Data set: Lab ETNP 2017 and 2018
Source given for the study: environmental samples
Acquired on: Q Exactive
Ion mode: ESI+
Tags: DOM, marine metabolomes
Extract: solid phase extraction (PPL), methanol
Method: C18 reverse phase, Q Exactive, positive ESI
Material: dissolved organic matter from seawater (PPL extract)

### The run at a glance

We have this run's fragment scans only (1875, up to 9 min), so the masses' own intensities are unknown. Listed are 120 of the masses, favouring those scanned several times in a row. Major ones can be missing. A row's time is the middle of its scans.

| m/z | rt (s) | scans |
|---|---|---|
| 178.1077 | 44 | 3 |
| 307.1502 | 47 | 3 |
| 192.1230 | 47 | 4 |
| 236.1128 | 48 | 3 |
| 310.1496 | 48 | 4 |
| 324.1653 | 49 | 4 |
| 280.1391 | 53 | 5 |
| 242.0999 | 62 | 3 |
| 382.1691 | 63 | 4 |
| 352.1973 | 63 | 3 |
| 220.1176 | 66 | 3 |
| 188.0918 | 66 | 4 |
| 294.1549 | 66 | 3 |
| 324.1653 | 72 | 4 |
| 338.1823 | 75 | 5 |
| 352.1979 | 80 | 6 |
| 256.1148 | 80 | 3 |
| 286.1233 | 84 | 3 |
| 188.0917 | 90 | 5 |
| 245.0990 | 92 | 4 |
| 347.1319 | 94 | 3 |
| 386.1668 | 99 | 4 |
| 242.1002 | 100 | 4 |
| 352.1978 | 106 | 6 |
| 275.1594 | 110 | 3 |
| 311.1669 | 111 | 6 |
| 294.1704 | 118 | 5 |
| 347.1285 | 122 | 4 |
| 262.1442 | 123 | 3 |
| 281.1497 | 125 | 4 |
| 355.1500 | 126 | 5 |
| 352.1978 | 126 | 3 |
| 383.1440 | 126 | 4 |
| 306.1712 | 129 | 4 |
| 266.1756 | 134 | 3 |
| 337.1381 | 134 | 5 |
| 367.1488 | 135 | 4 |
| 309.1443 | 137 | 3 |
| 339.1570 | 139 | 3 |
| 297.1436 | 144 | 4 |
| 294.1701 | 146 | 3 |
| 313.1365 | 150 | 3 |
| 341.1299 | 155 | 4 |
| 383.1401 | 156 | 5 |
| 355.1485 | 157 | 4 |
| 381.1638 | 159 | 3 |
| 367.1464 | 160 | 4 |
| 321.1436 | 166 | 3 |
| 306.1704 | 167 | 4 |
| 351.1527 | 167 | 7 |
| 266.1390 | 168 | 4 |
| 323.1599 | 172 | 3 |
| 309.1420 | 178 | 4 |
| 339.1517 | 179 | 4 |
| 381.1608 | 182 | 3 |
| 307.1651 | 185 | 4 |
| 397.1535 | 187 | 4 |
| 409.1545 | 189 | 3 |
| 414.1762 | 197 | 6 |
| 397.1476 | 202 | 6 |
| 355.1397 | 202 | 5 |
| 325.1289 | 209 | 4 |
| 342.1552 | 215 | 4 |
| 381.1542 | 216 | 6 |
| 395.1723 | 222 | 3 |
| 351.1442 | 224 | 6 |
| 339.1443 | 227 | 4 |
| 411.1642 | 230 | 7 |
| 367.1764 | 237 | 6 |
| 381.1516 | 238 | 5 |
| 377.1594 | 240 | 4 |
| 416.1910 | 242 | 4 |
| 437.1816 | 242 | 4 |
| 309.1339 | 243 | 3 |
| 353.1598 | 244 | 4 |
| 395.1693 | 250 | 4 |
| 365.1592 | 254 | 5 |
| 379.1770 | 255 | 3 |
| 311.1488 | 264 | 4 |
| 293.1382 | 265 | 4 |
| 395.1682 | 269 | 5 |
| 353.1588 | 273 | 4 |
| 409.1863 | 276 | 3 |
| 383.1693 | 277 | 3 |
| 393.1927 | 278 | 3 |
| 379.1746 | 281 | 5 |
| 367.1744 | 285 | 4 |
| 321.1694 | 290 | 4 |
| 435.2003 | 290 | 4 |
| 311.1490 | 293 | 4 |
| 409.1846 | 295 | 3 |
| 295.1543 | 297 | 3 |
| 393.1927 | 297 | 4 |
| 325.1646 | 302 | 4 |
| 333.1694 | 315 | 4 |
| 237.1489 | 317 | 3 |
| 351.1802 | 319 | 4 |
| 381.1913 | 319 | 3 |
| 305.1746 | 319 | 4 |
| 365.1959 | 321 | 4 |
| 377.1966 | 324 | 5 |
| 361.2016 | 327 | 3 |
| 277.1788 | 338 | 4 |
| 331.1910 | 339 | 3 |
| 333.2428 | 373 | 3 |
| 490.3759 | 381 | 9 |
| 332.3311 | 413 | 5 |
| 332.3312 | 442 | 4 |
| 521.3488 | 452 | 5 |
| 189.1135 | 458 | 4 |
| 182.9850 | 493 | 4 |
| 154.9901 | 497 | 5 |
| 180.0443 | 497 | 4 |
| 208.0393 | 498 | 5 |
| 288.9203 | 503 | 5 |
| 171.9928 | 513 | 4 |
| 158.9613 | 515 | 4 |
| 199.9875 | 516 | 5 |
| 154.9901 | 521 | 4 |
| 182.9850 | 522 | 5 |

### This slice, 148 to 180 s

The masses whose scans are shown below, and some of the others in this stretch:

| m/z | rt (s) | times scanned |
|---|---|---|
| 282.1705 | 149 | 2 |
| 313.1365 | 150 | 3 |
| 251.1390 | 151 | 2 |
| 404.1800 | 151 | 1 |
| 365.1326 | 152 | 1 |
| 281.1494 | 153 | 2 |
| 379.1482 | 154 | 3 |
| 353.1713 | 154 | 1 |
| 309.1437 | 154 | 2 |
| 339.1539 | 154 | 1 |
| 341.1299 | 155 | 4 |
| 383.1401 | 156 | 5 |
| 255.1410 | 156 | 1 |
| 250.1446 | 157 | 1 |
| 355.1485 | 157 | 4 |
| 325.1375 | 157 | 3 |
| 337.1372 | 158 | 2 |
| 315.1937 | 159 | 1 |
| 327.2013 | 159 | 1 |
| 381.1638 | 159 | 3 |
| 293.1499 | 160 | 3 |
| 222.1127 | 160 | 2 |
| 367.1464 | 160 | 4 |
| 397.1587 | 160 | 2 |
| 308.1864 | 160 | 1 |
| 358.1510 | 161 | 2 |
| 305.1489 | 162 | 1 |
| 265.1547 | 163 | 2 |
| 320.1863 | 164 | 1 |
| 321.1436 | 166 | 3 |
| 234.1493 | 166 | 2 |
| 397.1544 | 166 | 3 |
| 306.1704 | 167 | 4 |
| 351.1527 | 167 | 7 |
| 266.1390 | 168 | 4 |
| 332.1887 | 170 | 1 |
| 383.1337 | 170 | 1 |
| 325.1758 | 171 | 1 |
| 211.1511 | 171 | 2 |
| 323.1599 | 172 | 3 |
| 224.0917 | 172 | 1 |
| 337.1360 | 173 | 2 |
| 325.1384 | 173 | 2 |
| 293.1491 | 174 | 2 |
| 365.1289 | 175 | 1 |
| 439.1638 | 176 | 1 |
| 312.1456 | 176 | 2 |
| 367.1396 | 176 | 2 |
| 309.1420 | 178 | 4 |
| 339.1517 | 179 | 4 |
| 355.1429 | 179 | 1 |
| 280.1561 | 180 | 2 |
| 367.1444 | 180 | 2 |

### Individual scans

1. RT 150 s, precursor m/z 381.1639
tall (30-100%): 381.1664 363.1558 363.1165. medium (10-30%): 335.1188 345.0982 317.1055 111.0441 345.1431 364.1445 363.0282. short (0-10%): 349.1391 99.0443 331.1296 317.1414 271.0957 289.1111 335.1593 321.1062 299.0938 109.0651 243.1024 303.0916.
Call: Best ion formula, uncertain: C18H25N2O7+. A better scan would help confirm this. Confidence 0.66.
Peaks:
m/z 381.1664 precursor
m/z 363.1558 C18H23N2O6+ (H2O lost)
m/z 349.1391 C17H21N2O6+ (CH4O lost)
m/z 345.1431 C18H21N2O5+ (2 H2O lost)
m/z 335.1593 C17H23N2O5+ (CH2O2 lost)
m/z 331.1296 C17H19N2O5+
m/z 271.0957 C16H15O4+
m/z 243.1024 C15H15O3+ (C3H10N2O4 lost)
m/z 111.0441 C6H7O2+
m/z 109.0651 C7H9O+
m/z 99.0443 C5H7O2+

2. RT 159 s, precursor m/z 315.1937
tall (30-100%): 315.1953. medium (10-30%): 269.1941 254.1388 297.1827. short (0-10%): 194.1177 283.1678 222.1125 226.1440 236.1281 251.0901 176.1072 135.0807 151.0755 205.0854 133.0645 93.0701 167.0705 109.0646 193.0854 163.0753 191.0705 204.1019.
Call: Precursor loses H2O to 297.1827, CH4O to 283.1678. Fragments with one fitting formula: 167.0705 C9H11O3+, 151.0755 C9H11O2+, 135.0807 C9H11O+, 109.0646 C7H9O+, 93.0701 C7H9+. No formula scored well. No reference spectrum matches.

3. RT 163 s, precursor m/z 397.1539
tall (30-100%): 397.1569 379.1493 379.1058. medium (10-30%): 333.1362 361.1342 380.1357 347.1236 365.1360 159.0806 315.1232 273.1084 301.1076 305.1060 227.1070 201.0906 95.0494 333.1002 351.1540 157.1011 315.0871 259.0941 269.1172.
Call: Likely calcium adduct ion: CaC15H32NO6Cl+. Confidence 0.68.

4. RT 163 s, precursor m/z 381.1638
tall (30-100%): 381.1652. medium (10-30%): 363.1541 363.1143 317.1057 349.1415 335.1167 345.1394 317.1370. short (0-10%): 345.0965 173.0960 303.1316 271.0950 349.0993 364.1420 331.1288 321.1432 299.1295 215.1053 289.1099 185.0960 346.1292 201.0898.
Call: Best ion formula, uncertain: C18H25N2O7+. A better scan would help confirm this. Confidence 0.69.
Peaks:
m/z 381.1652 precursor
m/z 363.1541 C18H23N2O6+ (H2O lost)
m/z 346.1292 C18H20NO6+ (H2O + NH3 lost)
m/z 331.1288 C17H19N2O5+
m/z 321.1432 C16H21N2O5+ (C2H4O2 lost)
m/z 303.1316 C13H21NO7+•
m/z 185.0960 C13H13O+ (C5H12N2O6 lost)
m/z 173.0960 C12H13O+

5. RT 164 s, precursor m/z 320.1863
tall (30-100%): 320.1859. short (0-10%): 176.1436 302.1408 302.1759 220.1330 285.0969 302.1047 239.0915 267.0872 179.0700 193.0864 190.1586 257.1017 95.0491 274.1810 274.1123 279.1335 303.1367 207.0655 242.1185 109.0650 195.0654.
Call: Best ion formula, uncertain: C18H26NO4+. Confidence 0.75.
Peaks:
m/z 320.1859 precursor
m/z 302.1759 C18H24NO3+ (H2O lost)
m/z 274.1810 C17H24NO2+ (CH2O2 lost)
m/z 242.1185 C15H16NO2+
m/z 220.1330 C13H18NO2+ (C5H8O2 lost)
m/z 207.0655 C11H11O4+ (C7H15N lost)
m/z 195.0654 C10H11O4+ (C8H15N lost)
m/z 193.0864 C11H13O3+ (C7H13NO lost)
m/z 190.1586 C13H20N+ (C5H6O4 lost)
m/z 179.0700 C10H11O3+ (C8H15NO lost)
m/z 176.1436 C12H18N+ (C6H8O4 lost)
m/z 109.0650 C7H9O+
m/z 95.0491 C6H7O+

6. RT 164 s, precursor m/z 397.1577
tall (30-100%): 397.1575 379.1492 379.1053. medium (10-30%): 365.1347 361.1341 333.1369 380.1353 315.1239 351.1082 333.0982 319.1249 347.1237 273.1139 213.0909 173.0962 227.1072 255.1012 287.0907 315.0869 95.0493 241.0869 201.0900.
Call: Likely calcium adduct ion: CaC15H33O7S+. Confidence 0.68.

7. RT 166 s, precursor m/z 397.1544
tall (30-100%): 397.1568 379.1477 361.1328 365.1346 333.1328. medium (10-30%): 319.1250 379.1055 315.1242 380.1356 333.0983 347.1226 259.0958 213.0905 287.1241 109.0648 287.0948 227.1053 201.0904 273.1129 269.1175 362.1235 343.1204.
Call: Likely calcium adduct ion: CaC15H32NO6Cl+. Confidence 0.68.

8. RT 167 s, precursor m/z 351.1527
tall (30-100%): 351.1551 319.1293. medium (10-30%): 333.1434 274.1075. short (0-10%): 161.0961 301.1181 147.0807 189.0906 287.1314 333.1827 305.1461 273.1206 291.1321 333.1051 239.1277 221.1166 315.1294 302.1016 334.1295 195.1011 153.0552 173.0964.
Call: Precursor loses CH2O2 to 305.1461, C2H4O2 to 291.1321. Fragments with one fitting formula: 153.0552 C8H9O3+. No formula scored well. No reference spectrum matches.

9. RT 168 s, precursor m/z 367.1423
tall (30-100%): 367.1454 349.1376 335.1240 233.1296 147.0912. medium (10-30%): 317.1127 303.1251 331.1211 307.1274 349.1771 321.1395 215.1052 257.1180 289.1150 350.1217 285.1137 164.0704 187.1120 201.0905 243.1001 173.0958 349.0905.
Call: Precursor loses 2 H2O to 331.1211. Fragments with one fitting formula: 147.0912 C9H11N2+. No formula scored well. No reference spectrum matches.

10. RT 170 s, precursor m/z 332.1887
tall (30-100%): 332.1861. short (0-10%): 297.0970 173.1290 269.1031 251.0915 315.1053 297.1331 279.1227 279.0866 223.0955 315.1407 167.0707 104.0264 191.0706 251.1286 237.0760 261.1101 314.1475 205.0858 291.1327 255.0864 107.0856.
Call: Fragments with one fitting formula: 107.0856 C8H11+. No formula scored well. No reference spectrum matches.

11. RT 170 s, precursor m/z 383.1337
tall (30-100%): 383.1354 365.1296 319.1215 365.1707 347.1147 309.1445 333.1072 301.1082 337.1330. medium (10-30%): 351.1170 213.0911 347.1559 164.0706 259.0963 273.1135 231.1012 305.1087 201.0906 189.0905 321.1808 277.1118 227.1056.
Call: Best ion formula, uncertain: C18H23O9+. This ion alone may not settle the call.

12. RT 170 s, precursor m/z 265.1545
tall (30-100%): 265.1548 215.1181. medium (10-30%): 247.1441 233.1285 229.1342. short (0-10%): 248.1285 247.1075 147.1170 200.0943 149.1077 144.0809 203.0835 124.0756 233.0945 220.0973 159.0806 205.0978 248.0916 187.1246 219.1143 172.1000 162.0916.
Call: The ion is C14H21N2O3+. Confidence 0.98.
Peaks:
m/z 265.1548 precursor
m/z 248.1285 C14H18NO3+ (NH3 lost)
m/z 247.1441 C14H19N2O2+ (H2O lost)
m/z 233.1285 C13H17N2O2+ (CH4O lost)
m/z 229.1342 C14H17N2O+ (2 H2O lost)
m/z 220.0973 C12H14NO3+ (C2H7N lost)
m/z 215.1181 C13H15N2O+
m/z 149.1077 C9H13N2+ (C5H8O3 lost)
m/z 147.1170 C11H15+ (C3H6N2O3 lost)
m/z 144.0809 C10H10N+ (C4H11NO3 lost)
m/z 124.0756 C7H10NO+ (C7H11NO2 lost)

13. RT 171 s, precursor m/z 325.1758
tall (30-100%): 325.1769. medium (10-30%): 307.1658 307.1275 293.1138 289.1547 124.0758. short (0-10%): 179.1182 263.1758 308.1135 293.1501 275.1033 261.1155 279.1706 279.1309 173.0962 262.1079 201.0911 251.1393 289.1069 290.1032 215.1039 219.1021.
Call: Best ion formula, uncertain: C16H25N2O5+. A better scan would help confirm this. Confidence 0.89.
Peaks:
m/z 325.1769 precursor
m/z 307.1658 C16H23N2O4+ (H2O lost)
m/z 293.1501 C15H21N2O4+ (CH4O lost)
m/z 289.1547 C16H21N2O3+ (2 H2O lost)
m/z 279.1706 C15H23N2O3+ (CH2O2 lost)
m/z 263.1758 C15H23N2O2+ (CH2O3 lost)
m/z 262.1079 C14H16NO4+
m/z 251.1393 C13H19N2O3+ (C3H6O2 lost)
m/z 219.1021 C13H15O3+ (C3H10N2O2 lost)
m/z 201.0911 C13H13O2+
m/z 179.1182 C10H15N2O+ (C6H10O4 lost)
m/z 173.0962 C12H13O+ (C4H12N2O4 lost)
m/z 124.0758 C7H10NO+

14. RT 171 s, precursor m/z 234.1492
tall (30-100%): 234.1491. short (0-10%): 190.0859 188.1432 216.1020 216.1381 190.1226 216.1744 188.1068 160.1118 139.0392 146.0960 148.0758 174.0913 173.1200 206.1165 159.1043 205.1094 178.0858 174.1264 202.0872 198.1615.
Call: The ion is C14H20NO2+. Confidence 1.00.
Peaks:
m/z 234.1491 precursor
m/z 216.1381 C14H18NO+ (H2O lost)
m/z 205.1094 C12H15NO2+•
m/z 190.1226 C12H16NO+ (C2H4O lost)
m/z 190.0859 C11H12NO2+ (C3H8 lost)
m/z 188.1432 C13H18N+ (CH2O2 lost)
m/z 188.1068 C12H14NO+ (C2H6O lost)
m/z 178.0858 C10H12NO2+ (C4H8 lost)
m/z 174.0913 C11H12NO+ (C3H8O lost)
m/z 173.1200 C12H15N+•
m/z 160.1118 C11H14N+ (C3H6O2 lost)
m/z 159.1043 C11H13N+•
m/z 148.0758 C9H10NO+ (C5H10O lost)
m/z 146.0960 C10H12N+ (C4H8O2 lost)

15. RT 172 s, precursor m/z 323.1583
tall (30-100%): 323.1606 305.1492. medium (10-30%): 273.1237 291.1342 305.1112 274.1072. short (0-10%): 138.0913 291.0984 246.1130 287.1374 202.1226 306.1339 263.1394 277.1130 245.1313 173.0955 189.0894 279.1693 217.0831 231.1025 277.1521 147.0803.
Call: The ion is C16H23N2O5+. Confidence 0.98.
Peaks:
m/z 323.1606 precursor
m/z 306.1339 C16H20NO5+ (NH3 lost)
m/z 305.1492 C16H21N2O4+ (H2O lost)
m/z 291.1342 C15H19N2O4+ (CH4O lost)
m/z 279.1693 C15H23N2O3+ (CO2 lost)
m/z 274.1072 C15H16NO4+
m/z 273.1237 C15H17N2O3+
m/z 263.1394 C14H19N2O3+ (C2H4O2 lost)
m/z 246.1130 C14H16NO3+ (C2H7NO2 lost)
m/z 231.1025 C14H15O3+ (C2H8N2O2 lost)
m/z 202.1226 C13H16NO+ (C3H7NO4 lost)
m/z 173.0955 C12H13O+ (C4H10N2O4 lost)
m/z 147.0803 C10H11O+ (C6H12N2O4 lost)
m/z 138.0913 C8H12NO+ (C8H11NO4 lost)

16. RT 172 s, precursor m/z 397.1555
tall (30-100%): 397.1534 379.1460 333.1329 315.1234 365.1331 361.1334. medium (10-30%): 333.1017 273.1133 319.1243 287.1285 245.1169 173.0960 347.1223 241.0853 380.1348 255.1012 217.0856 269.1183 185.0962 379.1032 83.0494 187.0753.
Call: Likely calcium adduct ion: CaC15H32NO6Cl+. Confidence 0.68.

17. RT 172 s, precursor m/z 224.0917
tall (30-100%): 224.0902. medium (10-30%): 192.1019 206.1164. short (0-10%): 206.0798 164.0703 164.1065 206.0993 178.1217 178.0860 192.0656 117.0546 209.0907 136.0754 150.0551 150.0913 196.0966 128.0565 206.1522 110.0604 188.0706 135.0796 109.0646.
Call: Precursor loses CH4O to 192.0656, CH2O2 to 178.0860, C2H4O2 to 164.0703, C2H2O3 to 150.0913. Fragments with one fitting formula: 150.0913 C9H12NO+, 136.0754 C8H10NO+, 117.0546 C5H9O3+, 110.0604 C6H8NO+, 109.0646 C7H9O+. No formula scored well. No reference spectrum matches.

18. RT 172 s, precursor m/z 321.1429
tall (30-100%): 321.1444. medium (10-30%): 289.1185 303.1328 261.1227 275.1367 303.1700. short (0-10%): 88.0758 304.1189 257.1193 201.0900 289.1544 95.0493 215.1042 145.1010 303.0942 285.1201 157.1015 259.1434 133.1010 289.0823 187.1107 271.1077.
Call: The ion is C16H21N2O5+. Confidence 0.98.
Chance of each structure for C16H22N2O6 [M+H-H2O]+:
0.12 Pyriferine b, C=C1CCC(OC)C(=O)C1=C(O)C1(C)NC(=O)CCC(N)C(=O)O1
0.88 something else
Peaks:
m/z 321.1444 precursor
m/z 304.1189 C16H18NO5+ (NH3 lost)
m/z 303.1328 C16H19N2O4+ (H2O lost)
m/z 289.1185 C15H17N2O4+ (CH4O lost)
m/z 271.1077 C15H15N2O3+
m/z 261.1227 C14H17N2O3+ (C2H4O2 lost)
m/z 259.1434 C15H19N2O2+ (CH2O3 lost)
m/z 157.1015 C12H13+ (C4H8N2O5 lost)
m/z 145.1010 C11H13+ (C5H8N2O5 lost)
m/z 133.1010 C10H13+ (C6H8N2O5 lost)
m/z 95.0493 C6H7O+
m/z 88.0758 C4H10NO+

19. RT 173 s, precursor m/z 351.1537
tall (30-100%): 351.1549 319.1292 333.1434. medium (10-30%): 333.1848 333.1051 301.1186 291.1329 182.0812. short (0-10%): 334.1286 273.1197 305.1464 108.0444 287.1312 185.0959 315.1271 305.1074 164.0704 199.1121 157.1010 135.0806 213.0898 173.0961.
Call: Best ion formula, uncertain: C17H23N2O6+. Confidence 0.85.
Peaks:
m/z 351.1549 precursor
m/z 334.1286 C17H20NO6+ (NH3 lost)
m/z 333.1434 C17H21N2O5+ (H2O lost)
m/z 319.1292 C16H19N2O5+ (CH4O lost)
m/z 301.1186 C16H17N2O4+
m/z 291.1329 C15H19N2O4+ (C2H4O2 lost)
m/z 273.1197 C12H19NO6+•
m/z 199.1121 C14H15O+ (C3H8N2O5 lost)
m/z 185.0959 C13H13O+ (C4H10N2O5 lost)
m/z 182.0812 C9H12NO3+ (C8H11NO3 lost)
m/z 173.0961 C12H13O+ (C5H10N2O5 lost)
m/z 164.0704 C9H10NO2+ (C8H13NO4 lost)
m/z 157.1010 C12H13+ (C5H10N2O6 lost)
m/z 135.0806 C9H11O+
m/z 108.0444 C6H6NO+

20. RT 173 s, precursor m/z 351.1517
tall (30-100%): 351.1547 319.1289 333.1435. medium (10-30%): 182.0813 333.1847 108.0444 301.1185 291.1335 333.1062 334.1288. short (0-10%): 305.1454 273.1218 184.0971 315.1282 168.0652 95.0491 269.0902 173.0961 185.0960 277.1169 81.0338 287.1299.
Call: Likely metal adduct ion. Confidence 0.57.

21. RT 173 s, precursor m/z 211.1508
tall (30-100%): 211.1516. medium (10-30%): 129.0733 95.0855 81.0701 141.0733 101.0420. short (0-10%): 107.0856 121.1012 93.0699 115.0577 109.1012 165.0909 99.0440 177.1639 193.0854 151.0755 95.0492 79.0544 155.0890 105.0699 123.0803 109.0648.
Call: The ion is C13H23S+. Confidence 0.99.
Peaks:
m/z 211.1516 precursor
m/z 177.1639 C13H21+ (H2S lost)
m/z 155.0890 C9H15S+ (C4H8 lost)
m/z 141.0733 C8H13S+ (C5H10 lost)
m/z 129.0733 C7H13S+ (C6H10 lost)
m/z 121.1012 C9H13+ (C4H10S lost)
m/z 115.0577 C6H11S+ (C7H12 lost)
m/z 109.1012 C8H13+ (C5H10S lost)
m/z 107.0856 C8H11+ (C5H12S lost)
m/z 105.0699 C8H9+
m/z 101.0420 C5H9S+ (C8H14 lost)
m/z 95.0855 C7H11+ (C6H12S lost)
m/z 93.0699 C7H9+ (C6H14S lost)
m/z 81.0701 C6H9+ (C7H14S lost)
m/z 79.0544 C6H7+ (C7H16S lost)

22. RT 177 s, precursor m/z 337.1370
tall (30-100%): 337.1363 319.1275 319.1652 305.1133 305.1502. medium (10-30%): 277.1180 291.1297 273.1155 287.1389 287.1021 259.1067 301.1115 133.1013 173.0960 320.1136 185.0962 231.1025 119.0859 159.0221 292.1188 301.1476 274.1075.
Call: Precursor loses H2O to 319.1275. Fragments with one fitting formula: 133.1013 C10H13+, 119.0859 C9H11+. No formula scored well. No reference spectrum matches.

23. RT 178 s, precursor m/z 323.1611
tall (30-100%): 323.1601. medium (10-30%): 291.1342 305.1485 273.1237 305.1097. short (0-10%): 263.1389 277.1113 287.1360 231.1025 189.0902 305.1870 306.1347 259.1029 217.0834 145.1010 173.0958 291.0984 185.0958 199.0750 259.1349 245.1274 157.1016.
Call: Best ion formula, uncertain: C16H23N2O5+. Confidence 0.81.
Peaks:
m/z 323.1601 precursor
m/z 306.1347 C16H20NO5+ (NH3 lost)
m/z 305.1485 C16H21N2O4+ (H2O lost)
m/z 291.1342 C15H19N2O4+ (CH4O lost)
m/z 273.1237 C15H17N2O3+
m/z 263.1389 C14H19N2O3+ (C2H4O2 lost)
m/z 231.1025 C14H15O3+ (C2H8N2O2 lost)
m/z 199.0750 C13H11O2+
m/z 189.0902 C12H13O2+ (C4H10N2O3 lost)
m/z 185.0958 C13H13O+ (C3H10N2O4 lost)
m/z 173.0958 C12H13O+ (C4H10N2O4 lost)
m/z 157.1016 C12H13+ (C4H10N2O5 lost)
m/z 145.1010 C11H13+ (C5H10N2O5 lost)

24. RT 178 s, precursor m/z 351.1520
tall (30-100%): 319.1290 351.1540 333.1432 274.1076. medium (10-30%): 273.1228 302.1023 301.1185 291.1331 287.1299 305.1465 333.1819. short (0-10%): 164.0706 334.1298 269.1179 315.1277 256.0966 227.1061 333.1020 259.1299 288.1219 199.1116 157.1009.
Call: Likely metal adduct ion. Confidence 0.57.

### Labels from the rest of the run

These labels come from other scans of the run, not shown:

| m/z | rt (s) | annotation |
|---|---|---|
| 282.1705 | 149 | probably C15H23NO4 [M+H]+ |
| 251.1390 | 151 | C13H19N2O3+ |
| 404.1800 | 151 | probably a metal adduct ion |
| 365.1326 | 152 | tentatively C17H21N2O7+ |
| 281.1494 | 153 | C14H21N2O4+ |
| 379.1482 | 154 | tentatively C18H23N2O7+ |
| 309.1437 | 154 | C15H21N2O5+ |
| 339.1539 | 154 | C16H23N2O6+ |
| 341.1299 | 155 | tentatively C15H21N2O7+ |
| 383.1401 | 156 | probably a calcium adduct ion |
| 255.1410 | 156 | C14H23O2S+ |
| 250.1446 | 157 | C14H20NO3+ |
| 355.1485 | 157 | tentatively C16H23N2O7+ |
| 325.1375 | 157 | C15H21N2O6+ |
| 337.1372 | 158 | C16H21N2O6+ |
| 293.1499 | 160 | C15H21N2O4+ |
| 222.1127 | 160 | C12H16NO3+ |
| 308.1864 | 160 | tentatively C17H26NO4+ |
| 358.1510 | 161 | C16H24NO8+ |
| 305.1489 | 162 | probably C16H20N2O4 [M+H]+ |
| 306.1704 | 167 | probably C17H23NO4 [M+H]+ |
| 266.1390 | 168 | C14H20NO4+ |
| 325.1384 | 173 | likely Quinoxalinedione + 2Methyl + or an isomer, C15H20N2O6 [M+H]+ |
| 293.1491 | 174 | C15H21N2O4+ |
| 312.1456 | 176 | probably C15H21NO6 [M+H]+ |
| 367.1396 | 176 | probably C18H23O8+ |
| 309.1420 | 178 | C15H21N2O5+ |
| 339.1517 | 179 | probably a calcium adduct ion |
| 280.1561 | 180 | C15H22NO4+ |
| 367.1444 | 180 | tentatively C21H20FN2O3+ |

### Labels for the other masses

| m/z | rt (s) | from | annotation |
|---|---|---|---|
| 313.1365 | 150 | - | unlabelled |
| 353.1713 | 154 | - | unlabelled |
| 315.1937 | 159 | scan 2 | unlabelled |
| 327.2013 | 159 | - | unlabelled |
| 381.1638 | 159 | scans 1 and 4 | tentatively C18H25N2O7+ |
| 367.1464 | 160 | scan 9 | unlabelled |
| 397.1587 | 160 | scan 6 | probably a calcium adduct ion |
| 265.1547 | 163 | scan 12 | C14H21N2O3+ |
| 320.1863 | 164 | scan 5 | tentatively C18H26NO4+ |
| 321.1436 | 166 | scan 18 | C16H21N2O5+ |
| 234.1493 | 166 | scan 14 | C14H20NO2+ |
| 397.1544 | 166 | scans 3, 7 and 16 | probably a calcium adduct ion |
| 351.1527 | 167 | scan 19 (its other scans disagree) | tentatively C17H23N2O6+ |
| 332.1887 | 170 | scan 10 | unlabelled |
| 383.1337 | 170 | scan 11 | tentatively C18H23O9+ |
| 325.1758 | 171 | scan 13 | tentatively C16H25N2O5+ |
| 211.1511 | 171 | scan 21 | C13H23S+ |
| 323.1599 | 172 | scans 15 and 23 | C16H23N2O5+ |
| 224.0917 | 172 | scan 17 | unlabelled |
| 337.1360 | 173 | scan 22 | unlabelled |
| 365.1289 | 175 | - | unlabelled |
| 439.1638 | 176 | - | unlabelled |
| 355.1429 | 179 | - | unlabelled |